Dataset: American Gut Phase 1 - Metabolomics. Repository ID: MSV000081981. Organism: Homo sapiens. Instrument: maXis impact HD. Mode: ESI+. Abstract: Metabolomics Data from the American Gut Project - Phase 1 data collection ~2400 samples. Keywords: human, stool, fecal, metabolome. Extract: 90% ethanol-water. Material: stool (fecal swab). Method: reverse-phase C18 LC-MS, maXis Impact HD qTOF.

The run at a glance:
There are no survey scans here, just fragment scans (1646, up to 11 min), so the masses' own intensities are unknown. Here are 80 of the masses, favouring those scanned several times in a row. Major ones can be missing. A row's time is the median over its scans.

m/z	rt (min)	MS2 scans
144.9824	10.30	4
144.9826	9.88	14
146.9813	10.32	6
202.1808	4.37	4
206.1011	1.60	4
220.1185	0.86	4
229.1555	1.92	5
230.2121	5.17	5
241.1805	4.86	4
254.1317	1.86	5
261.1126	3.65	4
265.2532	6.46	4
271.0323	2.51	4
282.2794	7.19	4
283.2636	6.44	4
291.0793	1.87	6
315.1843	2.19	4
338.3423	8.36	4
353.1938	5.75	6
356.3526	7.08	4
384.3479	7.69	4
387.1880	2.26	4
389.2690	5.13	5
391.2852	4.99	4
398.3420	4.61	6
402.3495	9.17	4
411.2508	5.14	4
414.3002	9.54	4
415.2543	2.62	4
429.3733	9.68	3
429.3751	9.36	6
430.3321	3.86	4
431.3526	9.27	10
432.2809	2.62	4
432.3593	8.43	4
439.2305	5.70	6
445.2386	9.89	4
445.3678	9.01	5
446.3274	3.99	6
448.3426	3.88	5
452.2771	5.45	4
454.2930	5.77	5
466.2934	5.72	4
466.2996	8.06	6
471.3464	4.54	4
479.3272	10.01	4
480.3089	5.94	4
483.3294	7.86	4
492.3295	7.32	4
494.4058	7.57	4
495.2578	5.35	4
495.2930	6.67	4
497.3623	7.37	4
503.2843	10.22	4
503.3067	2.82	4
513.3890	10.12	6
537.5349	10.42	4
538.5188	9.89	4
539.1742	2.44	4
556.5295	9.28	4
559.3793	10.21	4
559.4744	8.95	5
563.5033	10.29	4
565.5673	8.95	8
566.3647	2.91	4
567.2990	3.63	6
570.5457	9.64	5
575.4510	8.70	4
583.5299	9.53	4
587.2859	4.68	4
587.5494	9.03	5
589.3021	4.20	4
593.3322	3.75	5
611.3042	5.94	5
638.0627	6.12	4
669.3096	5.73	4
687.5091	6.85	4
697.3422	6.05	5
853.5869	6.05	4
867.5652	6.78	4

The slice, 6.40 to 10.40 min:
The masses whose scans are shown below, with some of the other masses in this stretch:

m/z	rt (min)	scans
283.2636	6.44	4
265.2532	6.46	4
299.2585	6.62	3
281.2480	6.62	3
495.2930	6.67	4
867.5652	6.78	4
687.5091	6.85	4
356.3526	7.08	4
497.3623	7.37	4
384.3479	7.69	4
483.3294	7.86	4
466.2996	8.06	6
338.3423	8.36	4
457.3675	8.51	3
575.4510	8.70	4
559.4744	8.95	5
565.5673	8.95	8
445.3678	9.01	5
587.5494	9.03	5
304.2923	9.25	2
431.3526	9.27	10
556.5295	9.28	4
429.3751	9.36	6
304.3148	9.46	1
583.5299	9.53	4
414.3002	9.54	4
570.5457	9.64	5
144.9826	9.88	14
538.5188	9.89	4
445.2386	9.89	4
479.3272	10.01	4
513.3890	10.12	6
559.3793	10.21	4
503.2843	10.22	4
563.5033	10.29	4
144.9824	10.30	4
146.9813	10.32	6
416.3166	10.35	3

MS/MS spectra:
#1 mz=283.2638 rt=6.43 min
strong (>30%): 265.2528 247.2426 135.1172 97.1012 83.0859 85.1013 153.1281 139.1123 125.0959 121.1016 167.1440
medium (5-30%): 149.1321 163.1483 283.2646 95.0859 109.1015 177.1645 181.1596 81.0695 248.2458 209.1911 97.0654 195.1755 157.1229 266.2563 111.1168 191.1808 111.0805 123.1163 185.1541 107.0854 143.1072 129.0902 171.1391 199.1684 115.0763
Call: The ion is C18H35O2+.
Fragment ions: 81.0695 C6H9+; 83.0859 C6H11+; 85.1013 C6H13+; 95.0859 C7H11+; 97.0654 C6H9O+; 97.1012 C7H13+; 107.0854 C8H11+; 109.1015 C8H13+; 111.0805 C7H11O+; 111.1168 C8H15+; 121.1016 C9H13+; 123.1163 C9H15+; 125.0959 C8H13O+; 129.0902 C7H13O2+; 135.1172 C10H15+; 139.1123 C9H15O+; 143.1072 C8H15O2+; 149.1321 C11H17+; 153.1281 C10H17O+; 157.1229 C9H17O2+; 185.1541 C11H21O2+ loss of C7H14; 199.1684 C12H23O2+ loss of C6H12; 247.2426 C18H31+ loss of 2 H2O; 265.2528 C18H33O+ loss of H2O; 283.2646 C18H35O2+ (precursor)

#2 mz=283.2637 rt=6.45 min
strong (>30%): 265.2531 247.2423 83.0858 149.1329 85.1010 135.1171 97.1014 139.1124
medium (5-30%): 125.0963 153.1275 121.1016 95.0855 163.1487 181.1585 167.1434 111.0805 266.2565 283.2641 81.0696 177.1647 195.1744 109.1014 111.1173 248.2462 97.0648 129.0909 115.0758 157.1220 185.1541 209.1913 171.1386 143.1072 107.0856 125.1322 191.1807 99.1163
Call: The ion is C18H35O2+.
Fragment ions: 81.0696 C6H9+; 83.0858 C6H11+; 85.1010 C6H13+; 95.0855 C7H11+; 97.0648 C6H9O+; 97.1014 C7H13+; 99.1163 C7H15+; 107.0856 C8H11+; 109.1014 C8H13+; 111.0805 C7H11O+; 111.1173 C8H15+; 115.0758 C6H11O2+; 121.1016 C9H13+; 125.0963 C8H13O+; 125.1322 C9H17+; 129.0909 C7H13O2+; 135.1171 C10H15+; 139.1124 C9H15O+; 143.1072 C8H15O2+; 149.1329 C11H17+; 153.1275 C10H17O+; 157.1220 C9H17O2+; 167.1434 C11H19O+; 171.1386 C10H19O2+; 181.1585 C12H21O+; 185.1541 C11H21O2+ loss of C7H14; 195.1744 C13H23O+ loss of C5H12O; 247.2423 C18H31+ loss of 2 H2O; 265.2531 C18H33O+ loss of H2O; 283.2641 C18H35O2+ (precursor)

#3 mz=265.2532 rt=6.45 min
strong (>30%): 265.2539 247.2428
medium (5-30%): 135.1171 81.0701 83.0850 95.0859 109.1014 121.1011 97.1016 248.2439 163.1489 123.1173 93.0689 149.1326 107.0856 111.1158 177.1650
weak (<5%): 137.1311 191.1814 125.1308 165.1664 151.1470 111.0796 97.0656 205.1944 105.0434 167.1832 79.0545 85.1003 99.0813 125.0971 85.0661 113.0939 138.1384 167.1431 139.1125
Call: The ion is C18H33O+. Likely class: Fatty Acyls.
Fragment ions: 79.0545 C6H7+; 81.0701 C6H9+; 83.0850 C6H11+; 85.1003 C6H13+; 93.0689 C7H9+; 95.0859 C7H11+; 97.0656 C6H9O+; 97.1016 C7H13+; 107.0856 C8H11+; 109.1014 C8H13+; 111.0796 C7H11O+; 111.1158 C8H15+; 121.1011 C9H13+; 123.1173 C9H15+; 135.1171 C10H15+; 149.1326 C11H17+; 151.1470 C11H19+; 205.1944 C15H25+ loss of C3H8O; 247.2428 C18H31+ loss of H2O; 265.2539 C18H33O+ (precursor)

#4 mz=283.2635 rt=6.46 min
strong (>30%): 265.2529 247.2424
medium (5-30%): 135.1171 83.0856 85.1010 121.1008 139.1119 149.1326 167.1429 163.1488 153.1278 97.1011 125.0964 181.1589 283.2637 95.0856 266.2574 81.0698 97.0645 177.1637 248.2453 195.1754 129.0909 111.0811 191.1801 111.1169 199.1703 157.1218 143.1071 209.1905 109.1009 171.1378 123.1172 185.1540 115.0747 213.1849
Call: The ion is C18H35O2+.
Fragment ions: 81.0698 C6H9+; 83.0856 C6H11+; 85.1010 C6H13+; 95.0856 C7H11+; 97.0645 C6H9O+; 97.1011 C7H13+; 109.1009 C8H13+; 111.0811 C7H11O+; 111.1169 C8H15+; 115.0747 C6H11O2+; 121.1008 C9H13+; 123.1172 C9H15+; 125.0964 C8H13O+; 129.0909 C7H13O2+; 135.1171 C10H15+; 139.1119 C9H15O+; 143.1071 C8H15O2+; 149.1326 C11H17+; 153.1278 C10H17O+; 157.1218 C9H17O2+; 167.1429 C11H19O+; 171.1378 C10H19O2+; 181.1589 C12H21O+; 185.1540 C11H21O2+ loss of C7H14; 209.1905 C14H25O+ loss of C4H10O; 213.1849 C13H25O2+ loss of C5H10; 247.2424 C18H31+ loss of 2 H2O; 265.2529 C18H33O+ loss of H2O; 283.2637 C18H35O2+ (precursor)

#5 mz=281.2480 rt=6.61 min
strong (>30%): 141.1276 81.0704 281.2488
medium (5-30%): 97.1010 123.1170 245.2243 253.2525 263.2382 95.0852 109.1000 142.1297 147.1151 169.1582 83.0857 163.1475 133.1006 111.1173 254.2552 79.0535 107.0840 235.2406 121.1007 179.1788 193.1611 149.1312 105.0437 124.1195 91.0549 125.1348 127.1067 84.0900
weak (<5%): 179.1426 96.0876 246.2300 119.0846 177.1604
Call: The ion is C18H33O2+.
Fragment ions: 79.0535 C6H7+; 81.0704 C6H9+; 83.0857 C6H11+; 91.0549 C7H7+; 95.0852 C7H11+; 97.1010 C7H13+; 109.1000 C8H13+; 111.1173 C8H15+; 119.0846 C9H11+; 121.1007 C9H13+; 123.1170 C9H15+; 133.1006 C10H13+; 141.1276 C9H17O+; 149.1312 C11H17+; 163.1475 C12H19+; 169.1582 C11H21O+; 179.1426 C12H19O+; 179.1788 C13H23+; 235.2406 C17H31+ loss of CH2O2; 253.2525 C17H33O+ loss of CO; 281.2488 C18H33O2+ (precursor)

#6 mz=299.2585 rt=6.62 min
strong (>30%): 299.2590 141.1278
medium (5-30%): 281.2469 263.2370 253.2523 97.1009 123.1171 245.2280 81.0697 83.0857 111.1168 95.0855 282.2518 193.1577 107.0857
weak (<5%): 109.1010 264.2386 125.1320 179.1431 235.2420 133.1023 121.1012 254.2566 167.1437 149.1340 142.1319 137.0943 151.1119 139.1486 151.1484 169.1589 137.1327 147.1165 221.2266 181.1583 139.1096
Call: The ion is C18H35O3+. Likely class: Fatty Acyls.
Fragment ions: 81.0697 C6H9+; 83.0857 C6H11+; 95.0855 C7H11+; 97.1009 C7H13+; 107.0857 C8H11+; 109.1010 C8H13+; 111.1168 C8H15+; 121.1012 C9H13+; 123.1171 C9H15+; 125.1320 C9H17+; 137.1327 C10H17+; 139.1486 C10H19+; 141.1278 C9H17O+; 147.1165 C11H15+; 151.1119 C10H15O+; 151.1484 C11H19+; 167.1437 C11H19O+; 169.1589 C11H21O+; 181.1583 C12H21O+; 221.2266 C16H29+ loss of C2H6O3; 235.2420 C17H31+ loss of CH2O2 + H2O; 253.2523 C17H33O+ loss of CH2O2; 263.2370 C18H31O+ loss of 2 H2O; 281.2469 C18H33O2+ loss of H2O; 299.2590 C18H35O3+ (precursor)

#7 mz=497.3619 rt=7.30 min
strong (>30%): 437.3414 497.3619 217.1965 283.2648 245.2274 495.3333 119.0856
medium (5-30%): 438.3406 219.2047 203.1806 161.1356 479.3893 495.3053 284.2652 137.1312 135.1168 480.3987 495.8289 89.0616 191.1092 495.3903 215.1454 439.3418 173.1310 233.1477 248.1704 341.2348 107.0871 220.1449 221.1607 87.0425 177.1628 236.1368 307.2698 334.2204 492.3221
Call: Tentative composition C32H49O4+.

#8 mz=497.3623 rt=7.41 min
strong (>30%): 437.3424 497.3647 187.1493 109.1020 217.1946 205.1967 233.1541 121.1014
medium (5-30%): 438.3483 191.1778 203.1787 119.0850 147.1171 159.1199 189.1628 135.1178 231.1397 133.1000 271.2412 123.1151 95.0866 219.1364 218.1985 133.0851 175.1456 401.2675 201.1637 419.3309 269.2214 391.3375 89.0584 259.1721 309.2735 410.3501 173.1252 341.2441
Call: The ion is C32H49O4+.
Fragment ions: 109.1020 C8H13+; 119.0850 C9H11+; 121.1014 C9H13+; 133.1000 C10H13+; 147.1171 C11H15+; 189.1628 C14H21+; 201.1637 C15H21+; 203.1787 C15H23+; 217.1946 C16H25+; 219.1364 C14H19O2+; 233.1541 C15H21O2+; 271.2412 C20H31+; 391.3375 C29H43+; 401.2675 C25H37O4+ loss of C7H12; 419.3309 C30H43O+ loss of C2H6O3; 437.3424 C30H45O2+ loss of C2H4O2; 497.3647 C32H49O4+ (precursor)

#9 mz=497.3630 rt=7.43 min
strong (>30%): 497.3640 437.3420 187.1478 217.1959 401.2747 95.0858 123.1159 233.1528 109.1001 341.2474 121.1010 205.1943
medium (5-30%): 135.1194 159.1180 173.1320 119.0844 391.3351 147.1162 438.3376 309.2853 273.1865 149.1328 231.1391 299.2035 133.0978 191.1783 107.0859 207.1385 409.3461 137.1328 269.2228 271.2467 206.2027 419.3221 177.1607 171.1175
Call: The ion is C32H49O4+. Likely class: Prenol lipids.
Fragment ions: 95.0858 C7H11+; 107.0859 C8H11+; 109.1001 C8H13+; 119.0844 C9H11+; 121.1010 C9H13+; 123.1159 C9H15+; 137.1328 C10H17+; 147.1162 C11H15+; 149.1328 C11H17+; 171.1175 C13H15+; 173.1320 C13H17+; 187.1478 C14H19+; 191.1783 C14H23+; 205.1943 C15H25+; 207.1385 C13H19O2+; 217.1959 C16H25+; 233.1528 C15H21O2+; 341.2474 C23H33O2+; 391.3351 C29H43+; 409.3461 C29H45O+ loss of C3H4O3; 437.3420 C30H45O2+ loss of C2H4O2; 497.3640 C32H49O4+ (precursor)

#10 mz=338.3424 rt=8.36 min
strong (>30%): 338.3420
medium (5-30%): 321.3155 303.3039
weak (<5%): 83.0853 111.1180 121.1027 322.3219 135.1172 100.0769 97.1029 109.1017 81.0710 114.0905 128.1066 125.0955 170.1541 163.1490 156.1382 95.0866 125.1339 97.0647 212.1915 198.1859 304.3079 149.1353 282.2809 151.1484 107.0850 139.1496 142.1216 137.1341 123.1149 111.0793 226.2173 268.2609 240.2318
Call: C22H44NO+; most likely C22H43NO as [M+H]+. No structure assigned. Likely class: Fatty Acyls.
Fragment ions: 83.0853 C6H11+; 97.0647 C6H9O+; 107.0850 C8H11+; 109.1017 C8H13+; 111.0793 C7H11O+; 114.0905 C6H12NO+; 125.0955 C8H13O+; 128.1066 C7H14NO+; 135.1172 C10H15+; 142.1216 C8H16NO+; 151.1484 C11H19+; 156.1382 C9H18NO+; 170.1541 C10H20NO+; 198.1859 C12H24NO+; 226.2173 C14H28NO+; 240.2318 C15H30NO+ loss of C7H14; 303.3039 C22H39+ loss of H2O + NH3; 321.3155 C22H41O+ loss of NH3; 338.3420 C22H44NO+ (precursor)

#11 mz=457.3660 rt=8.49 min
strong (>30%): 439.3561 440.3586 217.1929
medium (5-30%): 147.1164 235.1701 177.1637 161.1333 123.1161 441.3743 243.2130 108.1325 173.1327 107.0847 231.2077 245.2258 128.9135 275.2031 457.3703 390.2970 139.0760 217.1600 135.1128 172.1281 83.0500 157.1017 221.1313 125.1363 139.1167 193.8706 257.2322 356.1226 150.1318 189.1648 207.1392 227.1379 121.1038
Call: The ion is C30H49O3+.
Ranked candidates for C30H48O3 [M+H]+: Masticadienolic acid, CC(=CCCC(C)C1CCC2(C)C3=CCC4C(C)(C)C(O)CCC4(C)C3CCC12C)C(=O)O, p=0.20; none of these, p=0.80
Fragment ions: 83.0500 C5H7O+; 107.0847 C8H11+; 123.1161 C9H15+; 139.0760 C8H11O2+; 147.1164 C11H15+; 157.1017 C12H13+; 173.1327 C13H17+; 177.1637 C13H21+; 221.1313 C17H17+; 235.1701 C15H23O2+; 245.2258 C18H29+; 439.3561 C30H47O2+ loss of H2O; 457.3703 C30H49O3+ (precursor)

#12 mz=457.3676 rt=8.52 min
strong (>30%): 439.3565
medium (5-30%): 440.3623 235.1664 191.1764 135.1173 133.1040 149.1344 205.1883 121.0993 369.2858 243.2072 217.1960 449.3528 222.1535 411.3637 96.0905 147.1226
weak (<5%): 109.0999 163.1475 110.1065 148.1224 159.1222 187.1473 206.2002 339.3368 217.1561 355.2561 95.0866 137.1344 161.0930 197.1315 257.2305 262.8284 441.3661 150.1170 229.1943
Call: The ion is C30H49O3+.
Ranked candidates for C30H48O3 [M+H]+: Bryonolic acid, CC1(C(=O)O)CCC2(C)CCC3(C)C4=C(CCC3(C)C2C1)C1(C)CCC(O)C(C)(C)C1CC4, p=0.10; Ganoderique acid Z, CC(=CCCC(C)C1CCC2(C)C3=C(CCC12C)C1(C)CCC(O)C(C)(C)C1CC3)C(=O)O, p=0.07; Masticadienolic acid, CC(=CCCC(C)C1CCC2(C)C3=CCC4C(C)(C)C(O)CCC4(C)C3CCC12C)C(=O)O, p=0.07; none of these, p=0.76
Fragment ions: 135.1173 C10H15+; 163.1475 C12H19+; 187.1473 C14H19+; 197.1315 C15H17+; 411.3637 C29H47O+ loss of CH2O2; 439.3565 C30H47O2+ loss of H2O

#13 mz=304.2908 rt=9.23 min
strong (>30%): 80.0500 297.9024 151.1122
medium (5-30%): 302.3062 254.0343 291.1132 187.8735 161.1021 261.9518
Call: Small ions: 80.0500 C5H6N+. No formula scored well. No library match.

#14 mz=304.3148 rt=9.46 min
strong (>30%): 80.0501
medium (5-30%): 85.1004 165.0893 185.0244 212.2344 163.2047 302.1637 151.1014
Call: Small ions: 85.1004 C6H13+, 80.0501 C5H6N+. No formula scored well. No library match.

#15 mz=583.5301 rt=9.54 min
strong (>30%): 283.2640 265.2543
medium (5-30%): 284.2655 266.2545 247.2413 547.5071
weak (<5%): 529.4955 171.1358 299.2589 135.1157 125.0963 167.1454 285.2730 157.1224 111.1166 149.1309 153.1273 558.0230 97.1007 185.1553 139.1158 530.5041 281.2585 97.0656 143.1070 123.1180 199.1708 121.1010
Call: C36H71O5+; most likely C36H70O5 as [M+H]+. No structure assigned. Likely class: Fatty Acyls.
Ranked candidates for C36H70O5 [M+H]+: 12-(12-hydroxyoctadecanoyloxy)octadecanoic acid, CCCCCCC(O)CCCCCCCCCCC(=O)OC(CCCCCC)CCCCCCCCCCC(=O)O, p=0.13; 12-(7-hydroxyoctadecanoyloxy)octadecanoic acid, CCCCCCCCCCCC(O)CCCCCC(=O)OC(CCCCCC)CCCCCCCCCCC(=O)O, p=0.06; none of these, p=0.81
Fragment ions: 135.1157 C10H15+; 247.2413 C18H31+; 283.2640 C18H35O2+; 299.2589 C18H35O3+; 529.4955 C36H65O2+ loss of 3 H2O; 547.5071 C36H67O3+ loss of 2 H2O

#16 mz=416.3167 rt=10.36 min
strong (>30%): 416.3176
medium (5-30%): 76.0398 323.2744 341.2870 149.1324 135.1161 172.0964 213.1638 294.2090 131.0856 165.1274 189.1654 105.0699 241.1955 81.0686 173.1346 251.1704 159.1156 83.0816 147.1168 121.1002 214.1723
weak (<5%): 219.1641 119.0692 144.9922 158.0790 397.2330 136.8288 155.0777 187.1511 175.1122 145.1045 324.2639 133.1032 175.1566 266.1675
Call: The ion is C26H42NO3+.
Fragment ions: 76.0398 C2H6NO2+; 105.0699 C8H9+; 119.0692 C5H11O3+; 121.1002 C9H13+; 131.0856 C10H11+; 135.1161 C10H15+; 147.1168 C11H15+; 149.1324 C11H17+; 159.1156 C12H15+; 165.1274 C11H17O+; 172.0964 C8H14NO3+; 175.1122 C12H15O+; 213.1638 C16H21+; 214.1723 C16H22+•; 241.1955 C18H25+; 323.2744 C24H35+ loss of C2H7NO3; 416.3176 C26H42NO3+ (precursor)

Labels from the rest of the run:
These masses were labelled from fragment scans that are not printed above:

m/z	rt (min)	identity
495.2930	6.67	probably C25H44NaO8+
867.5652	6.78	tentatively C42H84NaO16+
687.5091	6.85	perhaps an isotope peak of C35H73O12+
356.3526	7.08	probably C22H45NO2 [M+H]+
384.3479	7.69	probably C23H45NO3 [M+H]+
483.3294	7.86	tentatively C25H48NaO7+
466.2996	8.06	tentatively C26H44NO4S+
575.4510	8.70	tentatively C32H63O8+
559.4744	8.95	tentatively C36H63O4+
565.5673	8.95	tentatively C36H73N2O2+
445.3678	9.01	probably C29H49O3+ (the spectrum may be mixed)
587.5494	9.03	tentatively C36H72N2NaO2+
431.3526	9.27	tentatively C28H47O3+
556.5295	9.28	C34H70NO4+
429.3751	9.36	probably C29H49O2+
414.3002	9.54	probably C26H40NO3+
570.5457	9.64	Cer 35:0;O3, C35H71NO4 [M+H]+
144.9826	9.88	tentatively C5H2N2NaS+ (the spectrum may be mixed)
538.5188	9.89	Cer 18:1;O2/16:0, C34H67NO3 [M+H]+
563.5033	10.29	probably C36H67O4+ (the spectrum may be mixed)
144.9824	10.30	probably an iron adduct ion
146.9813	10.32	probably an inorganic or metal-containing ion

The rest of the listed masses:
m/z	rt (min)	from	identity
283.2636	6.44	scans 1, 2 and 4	C18H35O2+
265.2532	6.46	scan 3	C18H33O+
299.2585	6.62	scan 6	C18H35O3+
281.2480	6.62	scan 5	C18H33O2+
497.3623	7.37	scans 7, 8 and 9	tentatively C32H49O4+
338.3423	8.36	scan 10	probably C22H43NO [M+H]+
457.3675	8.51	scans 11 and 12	C30H49O3+
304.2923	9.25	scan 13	unassigned
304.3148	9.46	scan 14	unassigned
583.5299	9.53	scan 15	probably C36H70O5 [M+H]+
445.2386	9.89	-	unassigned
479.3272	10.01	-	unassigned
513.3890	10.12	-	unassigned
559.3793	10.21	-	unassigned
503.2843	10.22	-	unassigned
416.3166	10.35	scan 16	C26H42NO3+